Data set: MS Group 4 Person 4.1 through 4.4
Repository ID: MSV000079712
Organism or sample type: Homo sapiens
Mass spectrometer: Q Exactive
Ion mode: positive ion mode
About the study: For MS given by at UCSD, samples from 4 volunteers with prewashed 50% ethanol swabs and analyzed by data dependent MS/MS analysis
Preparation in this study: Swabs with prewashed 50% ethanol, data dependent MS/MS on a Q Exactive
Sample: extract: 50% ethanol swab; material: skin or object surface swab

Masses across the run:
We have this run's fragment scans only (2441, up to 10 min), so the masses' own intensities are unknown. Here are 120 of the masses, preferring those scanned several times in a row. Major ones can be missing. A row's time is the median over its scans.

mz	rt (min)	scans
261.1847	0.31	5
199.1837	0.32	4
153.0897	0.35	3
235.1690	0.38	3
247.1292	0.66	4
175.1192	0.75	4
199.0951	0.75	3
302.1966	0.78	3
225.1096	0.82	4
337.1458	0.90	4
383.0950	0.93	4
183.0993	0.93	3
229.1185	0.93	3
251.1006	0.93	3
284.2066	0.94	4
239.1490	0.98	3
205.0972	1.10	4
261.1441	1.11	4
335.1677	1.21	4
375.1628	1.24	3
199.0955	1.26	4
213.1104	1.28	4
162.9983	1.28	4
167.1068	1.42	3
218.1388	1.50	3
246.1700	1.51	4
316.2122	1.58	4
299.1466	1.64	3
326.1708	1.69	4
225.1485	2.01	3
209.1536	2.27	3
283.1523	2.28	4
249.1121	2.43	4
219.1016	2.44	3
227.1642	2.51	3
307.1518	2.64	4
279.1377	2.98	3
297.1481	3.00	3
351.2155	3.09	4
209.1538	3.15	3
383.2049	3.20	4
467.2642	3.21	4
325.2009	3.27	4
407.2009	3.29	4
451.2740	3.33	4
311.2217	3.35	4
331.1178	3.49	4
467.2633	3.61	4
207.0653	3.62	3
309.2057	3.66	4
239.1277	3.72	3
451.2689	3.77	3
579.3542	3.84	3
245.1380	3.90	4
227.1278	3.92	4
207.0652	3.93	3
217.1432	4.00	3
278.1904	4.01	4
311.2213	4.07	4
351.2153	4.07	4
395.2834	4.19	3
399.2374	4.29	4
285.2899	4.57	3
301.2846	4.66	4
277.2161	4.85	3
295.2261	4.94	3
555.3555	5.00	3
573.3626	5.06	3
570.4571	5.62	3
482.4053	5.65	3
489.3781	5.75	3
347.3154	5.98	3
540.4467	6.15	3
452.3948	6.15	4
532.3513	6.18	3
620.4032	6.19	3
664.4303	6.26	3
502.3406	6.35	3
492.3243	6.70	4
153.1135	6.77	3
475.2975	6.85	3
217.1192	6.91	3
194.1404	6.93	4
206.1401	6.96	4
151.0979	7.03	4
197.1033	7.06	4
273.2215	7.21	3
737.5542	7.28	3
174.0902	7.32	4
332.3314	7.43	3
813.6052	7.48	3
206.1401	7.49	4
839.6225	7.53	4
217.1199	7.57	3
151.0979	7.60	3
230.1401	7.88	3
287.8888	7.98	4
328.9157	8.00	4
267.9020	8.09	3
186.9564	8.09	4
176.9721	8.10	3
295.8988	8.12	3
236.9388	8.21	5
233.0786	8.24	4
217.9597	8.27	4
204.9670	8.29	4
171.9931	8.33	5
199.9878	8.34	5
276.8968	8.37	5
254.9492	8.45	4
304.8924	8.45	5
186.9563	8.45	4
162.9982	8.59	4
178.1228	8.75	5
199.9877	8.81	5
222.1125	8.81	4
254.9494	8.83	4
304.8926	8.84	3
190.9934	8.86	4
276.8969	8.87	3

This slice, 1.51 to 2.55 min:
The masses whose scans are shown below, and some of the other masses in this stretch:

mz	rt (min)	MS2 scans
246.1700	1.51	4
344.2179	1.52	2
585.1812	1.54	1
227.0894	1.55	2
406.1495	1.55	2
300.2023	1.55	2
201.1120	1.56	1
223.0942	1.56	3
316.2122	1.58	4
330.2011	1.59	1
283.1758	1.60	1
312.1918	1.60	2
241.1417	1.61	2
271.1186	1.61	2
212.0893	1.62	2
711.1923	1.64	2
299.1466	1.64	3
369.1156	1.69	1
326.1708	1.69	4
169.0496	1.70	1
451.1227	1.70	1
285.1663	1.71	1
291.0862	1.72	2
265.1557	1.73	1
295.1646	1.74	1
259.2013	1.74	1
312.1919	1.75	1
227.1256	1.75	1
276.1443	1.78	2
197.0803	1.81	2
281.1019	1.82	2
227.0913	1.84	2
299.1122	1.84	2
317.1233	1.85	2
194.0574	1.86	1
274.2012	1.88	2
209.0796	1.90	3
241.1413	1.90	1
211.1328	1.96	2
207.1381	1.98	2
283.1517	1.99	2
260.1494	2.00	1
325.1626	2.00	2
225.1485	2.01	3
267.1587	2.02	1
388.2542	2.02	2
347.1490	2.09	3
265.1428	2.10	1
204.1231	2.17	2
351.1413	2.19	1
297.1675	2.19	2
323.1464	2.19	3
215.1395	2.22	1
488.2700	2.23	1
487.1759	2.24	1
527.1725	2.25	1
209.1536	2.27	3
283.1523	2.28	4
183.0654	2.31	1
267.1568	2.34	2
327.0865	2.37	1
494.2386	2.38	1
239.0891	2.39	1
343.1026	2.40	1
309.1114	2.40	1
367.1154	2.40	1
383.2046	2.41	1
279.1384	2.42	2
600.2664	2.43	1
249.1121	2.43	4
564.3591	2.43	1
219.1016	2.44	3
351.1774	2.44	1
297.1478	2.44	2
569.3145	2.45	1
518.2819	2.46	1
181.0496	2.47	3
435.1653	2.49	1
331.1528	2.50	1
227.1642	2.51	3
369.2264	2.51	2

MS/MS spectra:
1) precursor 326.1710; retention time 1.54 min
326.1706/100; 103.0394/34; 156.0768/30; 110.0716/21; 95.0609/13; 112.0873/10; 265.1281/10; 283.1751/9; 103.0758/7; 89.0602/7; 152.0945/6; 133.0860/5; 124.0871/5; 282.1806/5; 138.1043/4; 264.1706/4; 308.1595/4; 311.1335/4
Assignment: C15H24N3O5+; most likely C15H23N3O5 as [M+H]+. No structure assigned. Likely class: Carboxylic acids and derivatives.
Assigned peaks: 89.0602 C4H9O2+; 95.0609 C5H7N2+; 103.0394 C4H7O3+; 103.0758 C5H11O2+; 110.0716 C5H8N3+; 112.0873 C5H10N3+; 124.0871 C6H10N3+; 133.0860 C6H13O3+; 152.0945 C8H12N2O+•; 156.0768 C6H10N3O2+; 264.1706 C14H22N3O2+ (loss of CH2O3); 282.1806 C14H24N3O3+ (loss of CO2); 308.1595 C15H22N3O4+ (loss of H2O); 326.1706 C15H24N3O5+ precursor
Structure candidates for C15H23N3O5 [M+H]+, most likely first: O=C(O)CCCCCCCC(=O)NC(Cc1cnc[nH]1)C(=O)O (in silico) 12%; none of these 88%

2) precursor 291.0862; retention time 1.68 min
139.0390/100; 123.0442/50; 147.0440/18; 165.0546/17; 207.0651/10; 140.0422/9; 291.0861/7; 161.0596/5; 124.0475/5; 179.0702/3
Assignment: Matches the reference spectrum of epicatechin. Formula C15H14O6, ion [M+H]+, structure Oc1cc(O)c2c(c1)OC(c1ccc(O)c(O)c1)C(O)C2. The isomer 3`,4,4`,5,7-Pentahydroxyflavan (Oc1cc(O)c2c(c1)OC(c1ccc(O)c(O)c1)CC2O) fits about as well. Compound class: Phenylpropanoids and polyketides / Flavonoids.
Assigned peaks: 123.0442 C7H7O2+; 139.0390 C7H7O3+; 147.0440 C9H7O2+; 161.0596 C10H9O2+; 165.0546 C9H9O3+; 179.0702 C10H11O3+; 207.0651 C11H11O4+ (loss of C4H4O2); 291.0861 C15H15O6+ precursor

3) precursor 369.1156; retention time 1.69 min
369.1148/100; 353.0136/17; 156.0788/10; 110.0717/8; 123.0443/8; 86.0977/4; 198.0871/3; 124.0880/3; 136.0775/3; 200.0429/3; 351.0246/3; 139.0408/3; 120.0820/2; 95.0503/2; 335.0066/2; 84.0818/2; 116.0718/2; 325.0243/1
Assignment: Low-mass fragments fit 123.0443 C7H7O2+.

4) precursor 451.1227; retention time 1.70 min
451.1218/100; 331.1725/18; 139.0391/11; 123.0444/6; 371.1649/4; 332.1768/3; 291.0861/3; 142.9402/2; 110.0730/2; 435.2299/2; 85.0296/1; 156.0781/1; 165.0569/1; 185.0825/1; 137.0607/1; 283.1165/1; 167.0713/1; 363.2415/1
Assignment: Low-mass fragments fit 137.0607 C8H9O2+, 123.0444 C7H7O2+.

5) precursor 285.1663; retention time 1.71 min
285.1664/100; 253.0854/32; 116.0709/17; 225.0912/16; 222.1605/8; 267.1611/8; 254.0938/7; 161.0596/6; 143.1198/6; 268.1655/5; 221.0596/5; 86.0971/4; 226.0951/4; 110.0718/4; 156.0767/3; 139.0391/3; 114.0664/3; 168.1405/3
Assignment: Low-mass fragments fit 156.0767 C6H10N3O2+, 114.0664 C4H8N3O+, 86.0971 C5H12N+.

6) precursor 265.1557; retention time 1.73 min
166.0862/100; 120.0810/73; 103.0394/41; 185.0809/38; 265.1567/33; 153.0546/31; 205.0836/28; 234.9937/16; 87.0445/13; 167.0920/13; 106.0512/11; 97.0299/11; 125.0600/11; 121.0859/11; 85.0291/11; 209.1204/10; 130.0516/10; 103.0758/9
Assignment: C14H21N2O3+; most likely C14H20N2O3 as [M+H]+. No structure assigned. This scan alone may not settle the call.
Assigned peaks: 85.0291 C4H5O2+; 87.0445 C4H7O2+; 103.0394 C4H7O3+; 103.0758 C5H11O2+; 120.0810 C8H10N+; 125.0600 C7H9O2+; 153.0546 C8H9O3+; 166.0862 C9H12NO2+ (loss of C5H9NO); 265.1567 C14H21N2O3+ precursor

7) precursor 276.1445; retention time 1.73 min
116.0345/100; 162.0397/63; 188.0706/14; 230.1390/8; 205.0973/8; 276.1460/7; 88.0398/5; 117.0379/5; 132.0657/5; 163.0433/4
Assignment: Ion formula probably C12H22NO6+.
Assigned peaks: 88.0398 C3H6NO2+; 116.0345 C4H6NO3+; 132.0657 C5H10NO3+; 162.0397 C5H8NO5+; 188.0706 C11H10NO2+; 230.1390 C11H20NO4+ (loss of CH2O2); 276.1460 C12H22NO6+ precursor

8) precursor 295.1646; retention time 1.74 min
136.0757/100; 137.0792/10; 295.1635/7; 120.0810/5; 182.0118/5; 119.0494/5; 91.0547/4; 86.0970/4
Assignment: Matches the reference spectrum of H-Tyr-Leu-OH. Formula C15H22N2O4, ion [M+H]+, structure CC(C)CC(NC(=O)C(N)Cc1ccc(O)cc1)C(=O)O. Could also be H-Tyr-Ile-OH (CCC(C)C(NC(=O)C(N)Cc1ccc(O)cc1)C(=O)O).
Assigned peaks: 86.0970 C5H12N+; 91.0547 C7H7+; 119.0494 C8H7O+; 120.0810 C8H10N+; 136.0757 C8H10NO+; 295.1635 C15H23N2O4+ precursor

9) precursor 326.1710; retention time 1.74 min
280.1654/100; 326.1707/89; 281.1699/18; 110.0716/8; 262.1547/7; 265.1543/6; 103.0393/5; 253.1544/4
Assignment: C15H24N3O5+; most likely C15H23N3O5 as [M+H]+. No structure assigned.
Assigned peaks: 103.0393 C4H7O3+; 110.0716 C5H8N3+; 253.1544 C13H21N2O3+ (loss of C2H3NO2); 262.1547 C14H20N3O2+ (loss of CH2O2 + H2O); 265.1543 C14H21N2O3+ (loss of CH3NO2); 280.1654 C14H22N3O3+ (loss of CH2O2); 326.1707 C15H24N3O5+ precursor
Structure candidates for C15H23N3O5 [M+H]+, most likely first: O=C(O)CCCCCCCC(=O)NC(Cc1cnc[nH]1)C(=O)O (in silico) 20%; none of these 80%

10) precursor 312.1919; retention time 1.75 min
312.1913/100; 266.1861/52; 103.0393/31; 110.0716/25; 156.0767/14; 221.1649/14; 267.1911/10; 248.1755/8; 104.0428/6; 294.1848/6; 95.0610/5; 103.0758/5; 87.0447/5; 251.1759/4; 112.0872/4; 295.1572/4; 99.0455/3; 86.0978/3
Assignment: Comes out with scan 8, and together they fit one molecule, C15H22N2O4, as [M+H]+ there and [M+NH4]+ here. The ion is then C15H26N3O4+.
Assigned peaks: 87.0447 C4H7O2+; 95.0610 C5H7N2+; 103.0393 C4H7O3+; 103.0758 C5H11O2+; 110.0716 C5H8N3+; 112.0872 C5H10N3+; 156.0767 C6H10N3O2+; 221.1649 C13H21N2O+ (loss of C2H5NO3); 248.1755 C14H22N3O+ (loss of CH2O2 + H2O); 251.1759 C14H23N2O2+ (loss of CH3NO2); 266.1861 C14H24N3O2+ (loss of CH2O2); 312.1913 C15H26N3O4+ precursor
Structure candidates for C15H25N3O4 [M+H]+, most likely first: O=C(CCCCCCCCO)NC(Cc1cnc[nH]1)C(=O)O (in silico) 9%; CCCCCC1OC(O)CC1n1cnc(CC(N)C(=O)O)c1 9%; CC(O)CCCCCCC(=O)NC(Cc1cnc[nH]1)C(=O)O (in silico) 3%; none of these 79%

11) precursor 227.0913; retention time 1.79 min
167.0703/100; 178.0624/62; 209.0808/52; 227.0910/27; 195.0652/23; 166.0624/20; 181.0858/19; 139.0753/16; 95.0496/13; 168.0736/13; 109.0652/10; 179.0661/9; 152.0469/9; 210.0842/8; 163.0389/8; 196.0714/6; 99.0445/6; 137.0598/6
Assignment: The ion is C11H15O5+.
Assigned peaks: 95.0496 C6H7O+; 99.0445 C5H7O2+; 109.0652 C7H9O+; 137.0598 C8H9O2+ (loss of C3H6O3); 139.0753 C8H11O2+ (loss of C3H4O3); 163.0389 C9H7O3+; 166.0624 C9H10O3+•; 167.0703 C9H11O3+ (loss of C2H4O2); 178.0624 C10H10O3+•; 181.0858 C10H13O3+ (loss of CH2O2); 195.0652 C10H11O4+ (loss of CH4O); 209.0808 C11H13O4+ (loss of H2O); 227.0910 C11H15O5+ precursor

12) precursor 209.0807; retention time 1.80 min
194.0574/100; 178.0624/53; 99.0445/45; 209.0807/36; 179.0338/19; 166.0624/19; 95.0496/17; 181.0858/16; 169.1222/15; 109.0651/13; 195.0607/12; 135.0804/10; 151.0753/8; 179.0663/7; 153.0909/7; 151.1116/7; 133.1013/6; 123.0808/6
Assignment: The ion is C11H13O4+.
Assigned peaks: 95.0496 C6H7O+; 99.0445 C5H7O2+; 109.0651 C7H9O+; 123.0808 C8H11O+ (loss of C3H2O3); 135.0804 C9H11O+ (loss of C2H2O3); 151.0753 C9H11O2+ (loss of C2H2O2); 153.0909 C9H13O2+ (loss of C2O2); 166.0624 C9H10O3+•; 178.0624 C10H10O3+•; 179.0338 C9H7O4+ (loss of C2H6); 181.0858 C10H13O3+ (loss of CO); 194.0574 C10H10O4+•; 209.0807 C11H13O4+ precursor

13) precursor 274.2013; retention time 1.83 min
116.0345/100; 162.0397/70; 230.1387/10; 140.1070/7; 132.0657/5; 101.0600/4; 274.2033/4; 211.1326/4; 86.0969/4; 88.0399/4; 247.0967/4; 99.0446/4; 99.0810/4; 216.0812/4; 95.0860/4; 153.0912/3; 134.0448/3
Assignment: Ion formula probably C14H28NO4+. This scan alone may not settle the call.
Assigned peaks: 101.0600 C5H9O2+; 211.1326 C12H19O3+; 230.1387 C11H20NO4+ (loss of C3H8); 274.2033 C14H28NO4+ precursor

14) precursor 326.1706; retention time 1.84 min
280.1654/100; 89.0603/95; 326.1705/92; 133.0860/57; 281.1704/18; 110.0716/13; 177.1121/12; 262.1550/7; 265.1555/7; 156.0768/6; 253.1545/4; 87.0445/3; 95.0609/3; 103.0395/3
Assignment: C15H24N3O5+; most likely C15H23N3O5 as [M+H]+. No structure assigned.
Assigned peaks: 89.0603 C4H9O2+; 110.0716 C5H8N3+; 133.0860 C6H13O3+; 156.0768 C6H10N3O2+; 177.1121 C8H17O4+; 262.1550 C14H20N3O2+ (loss of CH2O2 + H2O); 265.1555 C14H21N2O3+ (loss of CH3NO2); 280.1654 C14H22N3O3+ (loss of CH2O2); 326.1705 C15H24N3O5+ precursor
Structure candidates for C15H23N3O5 [M+H]+, most likely first: O=C(O)CCCCCCCC(=O)NC(Cc1cnc[nH]1)C(=O)O (in silico) 13%; none of these 87%

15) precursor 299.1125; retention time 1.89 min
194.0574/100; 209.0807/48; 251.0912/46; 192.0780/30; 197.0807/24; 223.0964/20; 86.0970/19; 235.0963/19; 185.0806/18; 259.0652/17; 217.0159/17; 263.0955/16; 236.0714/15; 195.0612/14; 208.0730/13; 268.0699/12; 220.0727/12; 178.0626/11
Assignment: Neutral losses: CH5N to 268.0699, CH2O2 + H2O to 235.0963. Low-mass fragments fit 86.0970 C5H12N+.

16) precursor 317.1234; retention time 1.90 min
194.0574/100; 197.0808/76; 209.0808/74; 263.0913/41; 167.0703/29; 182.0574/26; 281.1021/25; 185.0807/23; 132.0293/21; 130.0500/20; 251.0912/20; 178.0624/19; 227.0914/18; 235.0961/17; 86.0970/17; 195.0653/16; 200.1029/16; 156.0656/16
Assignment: Neutral losses: 2 H2O to 281.1021, 3 H2O to 263.0913, C5H8O4 to 185.0807. Low-mass fragments fit 130.0500 C5H8NO3+, 86.0970 C5H12N+.

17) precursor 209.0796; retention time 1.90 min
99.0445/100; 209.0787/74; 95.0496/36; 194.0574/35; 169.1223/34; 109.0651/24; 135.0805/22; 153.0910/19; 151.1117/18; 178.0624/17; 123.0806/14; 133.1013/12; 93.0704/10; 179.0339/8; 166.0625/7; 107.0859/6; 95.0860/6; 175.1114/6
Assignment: Neutral losses: C2H2O3 to 135.0805. Low-mass fragments fit 133.1013 C10H13+, 123.0806 C8H11O+, 109.0651 C7H9O+, 107.0859 C8H11+, 99.0445 C5H7O2+, 95.0860 C7H11+, 95.0496 C6H7O+, 93.0704 C7H9+.

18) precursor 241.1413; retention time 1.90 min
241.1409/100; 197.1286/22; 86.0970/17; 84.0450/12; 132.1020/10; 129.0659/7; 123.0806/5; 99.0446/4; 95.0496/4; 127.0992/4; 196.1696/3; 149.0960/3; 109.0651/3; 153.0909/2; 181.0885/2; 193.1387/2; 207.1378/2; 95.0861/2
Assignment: Low-mass fragments fit 132.1020 C6H14NO2+, 86.0970 C5H12N+.

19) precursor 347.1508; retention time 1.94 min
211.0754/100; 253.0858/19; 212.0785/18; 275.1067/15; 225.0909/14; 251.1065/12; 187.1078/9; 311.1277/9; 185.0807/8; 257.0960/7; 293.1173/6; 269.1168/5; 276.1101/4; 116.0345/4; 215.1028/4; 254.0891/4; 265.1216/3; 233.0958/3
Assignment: Tentatively Oc1ccc2cc1-c1cc(ccc1O)CC(O)C(O)CC(O)C(O)C2 or a related isomer (C19H22O6, [M+H]+).
Assigned peaks: 185.0807 C9H13O4+; 211.0754 C14H11O2+; 225.0909 C15H13O2+; 251.1065 C17H15O2+; 253.0858 C16H13O3+; 257.0960 C19H13O+; 269.1168 C17H17O3+ (loss of C2H6O3); 275.1067 C19H15O2+; 293.1173 C19H17O3+ (loss of 3 H2O); 311.1277 C19H19O4+ (loss of 2 H2O)
Structure candidates for C19H22O6 [M+H]+, most likely first: Oc1ccc2cc1-c1cc(ccc1O)CC(O)C(O)CC(O)C(O)C2 35%; Oc1ccc2cc1-c1cc(ccc1O)CC(O)C(O)C(O)CC(O)C2 11%; none of these 54%

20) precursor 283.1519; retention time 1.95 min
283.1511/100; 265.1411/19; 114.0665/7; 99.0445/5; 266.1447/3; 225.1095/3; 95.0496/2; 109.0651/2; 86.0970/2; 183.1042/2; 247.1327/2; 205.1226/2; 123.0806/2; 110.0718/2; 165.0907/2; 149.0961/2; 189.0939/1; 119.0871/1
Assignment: Neutral losses: H2O to 265.1411. Low-mass fragments fit 99.0445 C5H7O2+, 86.0970 C5H12N+.

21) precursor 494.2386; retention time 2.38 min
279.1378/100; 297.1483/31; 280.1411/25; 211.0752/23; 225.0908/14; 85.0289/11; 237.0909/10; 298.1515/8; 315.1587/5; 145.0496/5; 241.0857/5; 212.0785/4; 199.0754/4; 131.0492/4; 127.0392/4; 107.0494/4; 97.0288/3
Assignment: C25H36NO9+; most likely C25H32O9 as [M+NH4]+. No structure assigned.

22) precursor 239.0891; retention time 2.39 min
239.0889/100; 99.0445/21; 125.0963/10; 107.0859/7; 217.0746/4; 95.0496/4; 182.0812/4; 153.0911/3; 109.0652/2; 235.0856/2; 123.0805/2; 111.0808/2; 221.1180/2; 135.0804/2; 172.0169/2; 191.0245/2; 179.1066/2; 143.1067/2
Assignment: C10H16NaO5+; most likely C10H16O5 as [M+Na]+. No structure assigned.
Assigned peaks: 95.0496 C6H7O+; 99.0445 C5H7O2+; 107.0859 C8H11+; 109.0652 C7H9O+; 111.0808 C7H11O+; 123.0805 C8H11O+; 125.0963 C8H13O+; 135.0804 C9H11O+; 143.1067 C8H15O2+ (loss of C2HNaO3); 153.0911 C9H13O2+ (loss of CH3NaO3); 239.0889 C10H16NaO5+ precursor

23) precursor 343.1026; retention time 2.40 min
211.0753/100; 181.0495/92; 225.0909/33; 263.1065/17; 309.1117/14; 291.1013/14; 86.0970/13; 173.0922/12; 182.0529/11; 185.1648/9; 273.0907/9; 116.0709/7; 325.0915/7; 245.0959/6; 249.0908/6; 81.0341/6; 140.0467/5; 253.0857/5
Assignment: Neutral losses: C6H10O5 to 181.0495. Low-mass fragments fit 173.0922 C7H13N2O3+, 116.0709 C5H10NO2+, 86.0970 C5H12N+, 81.0341 C5H5O+. Ranked ion formulas (unconfirmed): C16H15N4O5+, score 0.08.

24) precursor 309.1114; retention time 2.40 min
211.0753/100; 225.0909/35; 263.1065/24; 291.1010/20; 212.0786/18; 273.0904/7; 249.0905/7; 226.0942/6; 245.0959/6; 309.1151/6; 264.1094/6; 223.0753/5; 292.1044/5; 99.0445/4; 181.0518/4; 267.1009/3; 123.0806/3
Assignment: Ion formula probably C19H17O4+.
Assigned peaks: 211.0753 C14H11O2+ (loss of C5H6O2); 223.0753 C15H11O2+ (loss of C4H6O2); 225.0909 C15H13O2+ (loss of C4H4O2); 245.0959 C18H13O+ (loss of CH2O2 + H2O); 249.0905 C17H13O2+ (loss of C2H4O2); 263.1065 C18H15O2+ (loss of CH2O2); 273.0904 C19H13O2+ (loss of 2 H2O); 291.1010 C19H15O3+ (loss of H2O); 309.1151 C19H17O4+ precursor
Structure candidates for C19H16O4 [M+H]+, most likely first: O=C1C=Cc2ccc(O)c(c2)-c2cc(ccc2O)CCC(=O)C1 (in silico) 7%; O=C1C=CC(=O)Cc2ccc(O)c(c2)-c2cc(ccc2O)CC1 (in silico) 4%; none of these 89%

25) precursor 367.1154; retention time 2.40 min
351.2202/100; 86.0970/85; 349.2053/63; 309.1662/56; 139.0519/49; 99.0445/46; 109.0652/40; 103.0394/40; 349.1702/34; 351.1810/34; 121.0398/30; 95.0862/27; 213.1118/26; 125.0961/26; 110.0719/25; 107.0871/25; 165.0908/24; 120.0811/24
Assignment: Low-mass fragments fit 120.0811 C8H10N+, 109.0652 C7H9O+, 103.0394 C4H7O3+, 99.0445 C5H7O2+, 95.0862 C7H11+, 86.0970 C5H12N+.

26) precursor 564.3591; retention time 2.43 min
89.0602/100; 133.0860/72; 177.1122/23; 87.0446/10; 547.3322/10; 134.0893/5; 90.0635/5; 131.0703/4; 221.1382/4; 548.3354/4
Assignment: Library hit: dodecaethylene glycol; C24H50O13; [M+NH4]+; OCCOCCOCCOCCOCCOCCOCCOCCOCCOCCOCCOCCO. Belongs to Organic oxygen compounds / Organooxygen compounds.
Assigned peaks: 87.0446 C4H7O2+; 89.0602 C4H9O2+; 131.0703 C6H11O3+; 133.0860 C6H13O3+; 177.1122 C8H17O4+; 221.1382 C10H21O5+; 547.3322 C24H51O13+ (loss of NH3)

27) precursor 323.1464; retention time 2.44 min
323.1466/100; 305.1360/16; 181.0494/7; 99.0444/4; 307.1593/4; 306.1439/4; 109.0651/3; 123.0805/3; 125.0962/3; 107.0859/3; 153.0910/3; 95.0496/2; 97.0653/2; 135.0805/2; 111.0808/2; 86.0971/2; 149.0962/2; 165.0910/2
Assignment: Neutral losses: H2O to 305.1360. Low-mass fragments fit 111.0808 C7H11O+, 109.0651 C7H9O+, 107.0859 C8H11+, 99.0444 C5H7O2+, 97.0653 C6H9O+, 95.0496 C6H7O+, 86.0971 C5H12N+.

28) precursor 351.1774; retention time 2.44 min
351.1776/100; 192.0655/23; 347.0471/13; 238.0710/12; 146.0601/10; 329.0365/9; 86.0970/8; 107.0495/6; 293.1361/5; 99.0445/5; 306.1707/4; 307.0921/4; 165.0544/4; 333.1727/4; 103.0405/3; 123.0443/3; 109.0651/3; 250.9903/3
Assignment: Reads as metal adduct ion.

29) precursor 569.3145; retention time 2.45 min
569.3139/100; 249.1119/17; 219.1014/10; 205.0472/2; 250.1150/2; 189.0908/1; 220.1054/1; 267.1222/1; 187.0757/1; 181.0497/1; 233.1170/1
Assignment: Appears at about the same time as scan 26, and the two masses fit one molecule, C24H50O13, as [M+NH4]+ there and [M+Na]+ here. Likely dodecaethylene glycol, OCCOCCOCCOCCOCCOCCOCCOCCOCCOCCOCCOCCO (C24H50O13, [M+Na]+). Likely class: Organooxygen compounds. Another ion of the same compound would help confirm this.
Assigned peaks: 189.0908 C12H13O2+; 219.1014 C13H15O3+; 249.1119 C14H17O4+; 569.3139 C24H50NaO13+ precursor

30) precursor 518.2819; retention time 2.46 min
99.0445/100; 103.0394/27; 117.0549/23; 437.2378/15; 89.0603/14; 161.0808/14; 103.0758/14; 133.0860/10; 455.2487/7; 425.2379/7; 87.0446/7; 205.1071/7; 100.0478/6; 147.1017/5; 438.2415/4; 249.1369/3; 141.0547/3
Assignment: C21H44NO13+; most likely C21H40O13 as [M+NH4]+. No structure assigned. Likely class: Carboxylic acids and derivatives.
Assigned peaks: 87.0446 C4H7O2+; 89.0603 C4H9O2+; 99.0445 C5H7O2+; 103.0394 C4H7O3+; 103.0758 C5H11O2+; 117.0549 C5H9O3+; 133.0860 C6H13O3+; 147.1017 C7H15O3+; 161.0808 C7H13O4+; 205.1071 C9H17O5+; 425.2379 C19H37O10+ (loss of C2H7NO3); 437.2378 C20H37O10+; 455.2487 C20H39O11+ (loss of CH5NO2)

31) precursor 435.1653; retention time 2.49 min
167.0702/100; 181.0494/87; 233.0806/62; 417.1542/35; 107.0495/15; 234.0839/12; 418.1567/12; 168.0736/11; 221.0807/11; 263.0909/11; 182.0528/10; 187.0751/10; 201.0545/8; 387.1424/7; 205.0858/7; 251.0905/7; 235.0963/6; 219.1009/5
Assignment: C22H27O9+; most likely C22H26O9 as [M+H]+. No structure assigned. Likely class: Furanoid lignans.
Assigned peaks: 107.0495 C7H7O+; 167.0702 C9H11O3+; 181.0494 C9H9O4+; 187.0751 C12H11O2+; 201.0545 C12H9O3+; 205.0858 C12H13O3+; 219.1009 C13H15O3+; 221.0807 C12H13O4+; 233.0806 C13H13O4+; 235.0963 C13H15O4+; 251.0905 C13H15O5+; 263.0909 C14H15O5+; 387.1424 C21H23O7+ (loss of CH4O2); 417.1542 C22H25O8+ (loss of H2O)
Structure candidates for C22H26O9 [M+H]+, most likely first: Ciwujiatone, COc1cc(C(=O)C2COC(c3cc(OC)c(O)c(OC)c3)C2CO)cc(OC)c1O 45%; COc1cc(C2OCC3C2COC3(O)c2cc(OC)c(O)c(OC)c2)cc(OC)c1O (in silico) 3%; none of these 52%

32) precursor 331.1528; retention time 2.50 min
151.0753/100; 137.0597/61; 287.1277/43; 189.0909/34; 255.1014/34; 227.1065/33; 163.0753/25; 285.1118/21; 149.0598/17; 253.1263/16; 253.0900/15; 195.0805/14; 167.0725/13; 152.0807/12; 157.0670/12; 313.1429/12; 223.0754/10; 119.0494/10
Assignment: C19H23O5+; most likely C19H22O5 as [M+H]+. No structure assigned.
Assigned peaks: 119.0494 C8H7O+; 137.0597 C8H9O2+; 149.0598 C9H9O2+; 151.0753 C9H11O2+; 163.0753 C10H11O2+; 189.0909 C12H13O2+; 195.0805 C14H11O+; 227.1065 C15H15O2+; 255.1014 C16H15O3+ (loss of C3H8O2); 285.1118 C17H17O4+ (loss of C2H6O); 287.1277 C17H19O4+ (loss of C2H4O); 313.1429 C19H21O4+ (loss of H2O)

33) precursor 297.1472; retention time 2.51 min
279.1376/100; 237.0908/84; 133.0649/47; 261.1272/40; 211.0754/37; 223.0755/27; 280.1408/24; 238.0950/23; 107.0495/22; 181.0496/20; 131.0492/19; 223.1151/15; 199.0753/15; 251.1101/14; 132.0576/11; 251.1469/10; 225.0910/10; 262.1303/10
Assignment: C19H21O3+; most likely C19H20O3 as [M+H]+. No structure assigned.
Assigned peaks: 107.0495 C7H7O+; 131.0492 C9H7O+; 132.0576 C9H8O+•; 133.0649 C9H9O+; 199.0753 C13H11O2+ (loss of C6H10O); 211.0754 C14H11O2+ (loss of C5H10O); 223.0755 C15H11O2+ (loss of C4H10O); 225.0910 C15H13O2+ (loss of C4H8O); 237.0908 C16H13O2+ (loss of C3H8O); 261.1272 C19H17O+ (loss of 2 H2O); 279.1376 C19H19O2+ (loss of H2O)

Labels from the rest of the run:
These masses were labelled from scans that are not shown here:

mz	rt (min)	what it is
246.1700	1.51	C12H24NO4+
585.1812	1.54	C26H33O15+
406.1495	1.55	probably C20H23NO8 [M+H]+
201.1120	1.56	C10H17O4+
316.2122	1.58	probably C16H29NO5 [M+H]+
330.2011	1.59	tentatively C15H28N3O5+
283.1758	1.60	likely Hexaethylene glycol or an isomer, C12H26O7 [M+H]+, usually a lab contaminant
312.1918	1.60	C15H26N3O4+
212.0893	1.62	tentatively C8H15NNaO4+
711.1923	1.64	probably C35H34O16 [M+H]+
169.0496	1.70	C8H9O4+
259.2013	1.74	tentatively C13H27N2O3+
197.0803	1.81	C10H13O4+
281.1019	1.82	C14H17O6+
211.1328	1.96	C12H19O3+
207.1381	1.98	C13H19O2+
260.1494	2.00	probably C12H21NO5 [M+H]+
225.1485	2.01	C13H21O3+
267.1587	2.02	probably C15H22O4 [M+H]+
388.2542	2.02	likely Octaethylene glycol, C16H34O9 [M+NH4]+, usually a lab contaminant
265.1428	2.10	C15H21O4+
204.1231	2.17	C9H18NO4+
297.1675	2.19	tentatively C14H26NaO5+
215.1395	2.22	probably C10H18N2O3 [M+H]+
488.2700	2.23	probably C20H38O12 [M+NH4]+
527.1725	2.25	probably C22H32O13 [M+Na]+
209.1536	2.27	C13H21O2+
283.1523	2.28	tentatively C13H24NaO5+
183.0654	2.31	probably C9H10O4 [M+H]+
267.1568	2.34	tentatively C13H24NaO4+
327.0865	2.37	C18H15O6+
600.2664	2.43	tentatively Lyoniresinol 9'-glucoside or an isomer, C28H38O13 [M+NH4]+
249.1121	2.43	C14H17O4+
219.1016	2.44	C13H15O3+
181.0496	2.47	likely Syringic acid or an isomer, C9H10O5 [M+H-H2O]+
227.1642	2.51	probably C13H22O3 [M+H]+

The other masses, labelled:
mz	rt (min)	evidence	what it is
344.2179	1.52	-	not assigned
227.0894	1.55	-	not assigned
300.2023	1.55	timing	probably [M+NH4]+ of the molecule that gives 283.1758 (likely Hexaethylene glycol or an isomer), usually a lab contaminant
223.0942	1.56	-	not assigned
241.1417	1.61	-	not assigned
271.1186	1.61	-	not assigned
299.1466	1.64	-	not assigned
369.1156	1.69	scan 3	not assigned
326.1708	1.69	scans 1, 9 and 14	probably C15H23N3O5 [M+H]+
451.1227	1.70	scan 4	not assigned
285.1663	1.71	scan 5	not assigned
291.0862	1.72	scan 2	putatively epicatechin or an isomer, C15H14O6 [M+H]+
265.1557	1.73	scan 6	probably C14H20N2O3 [M+H]+
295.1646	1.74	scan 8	putatively H-Tyr-Leu-OH or an isomer, C15H22N2O4 [M+H]+
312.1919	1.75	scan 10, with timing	probably [M+NH4]+ of the molecule that gives 295.1646 (putatively H-Tyr-Leu-OH or an isomer)
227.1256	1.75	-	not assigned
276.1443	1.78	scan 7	tentatively C12H22NO6+
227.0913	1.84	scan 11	C11H15O5+
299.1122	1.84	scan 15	not assigned
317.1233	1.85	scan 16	not assigned
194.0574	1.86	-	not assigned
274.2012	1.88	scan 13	tentatively C14H28NO4+
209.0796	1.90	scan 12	C11H13O4+
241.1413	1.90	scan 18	not assigned
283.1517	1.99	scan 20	not assigned
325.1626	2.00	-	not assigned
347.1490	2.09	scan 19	tentatively Oc1ccc2cc1-c1cc(ccc1O)CC(O)C(O)CC(O)C(O)C2 or an isomer, C19H22O6 [M+H]+
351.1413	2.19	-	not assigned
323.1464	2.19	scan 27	not assigned
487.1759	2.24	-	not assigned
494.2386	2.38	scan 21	probably C25H32O9 [M+NH4]+
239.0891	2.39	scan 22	probably C10H16O5 [M+Na]+
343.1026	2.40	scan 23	not assigned
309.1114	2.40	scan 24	tentatively C19H17O4+
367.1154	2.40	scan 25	not assigned
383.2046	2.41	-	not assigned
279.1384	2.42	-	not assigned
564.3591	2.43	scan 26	putatively dodecaethylene glycol, C24H50O13 [M+NH4]+, usually a lab contaminant
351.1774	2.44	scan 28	probably a metal adduct ion
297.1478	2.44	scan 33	probably C19H20O3 [M+H]+
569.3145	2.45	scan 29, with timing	probably [M+Na]+ of the molecule that gives 564.3591 (putatively dodecaethylene glycol), usually a lab contaminant
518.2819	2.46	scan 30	probably C21H40O13 [M+NH4]+
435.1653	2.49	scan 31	probably C22H26O9 [M+H]+
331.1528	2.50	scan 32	probably C19H22O5 [M+H]+
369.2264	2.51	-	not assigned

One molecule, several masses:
- At 1.60 min, 2 masses probably come from one molecule, likely Hexaethylene glycol or an isomer (C12H26O7), usually a lab contaminant: 283.1758 [M+H]+ and 300.2023 [M+NH4]+.
- At 1.74 min, 2 masses probably come from one molecule, putatively H-Tyr-Leu-OH or an isomer (C15H22N2O4): 295.1646 [M+H]+ and 312.1919 [M+NH4]+.
- At 2.43 min, 2 masses probably come from one molecule, putatively dodecaethylene glycol (C24H50O13), usually a lab contaminant: 564.3591 [M+NH4]+ and 569.3145 [M+Na]+.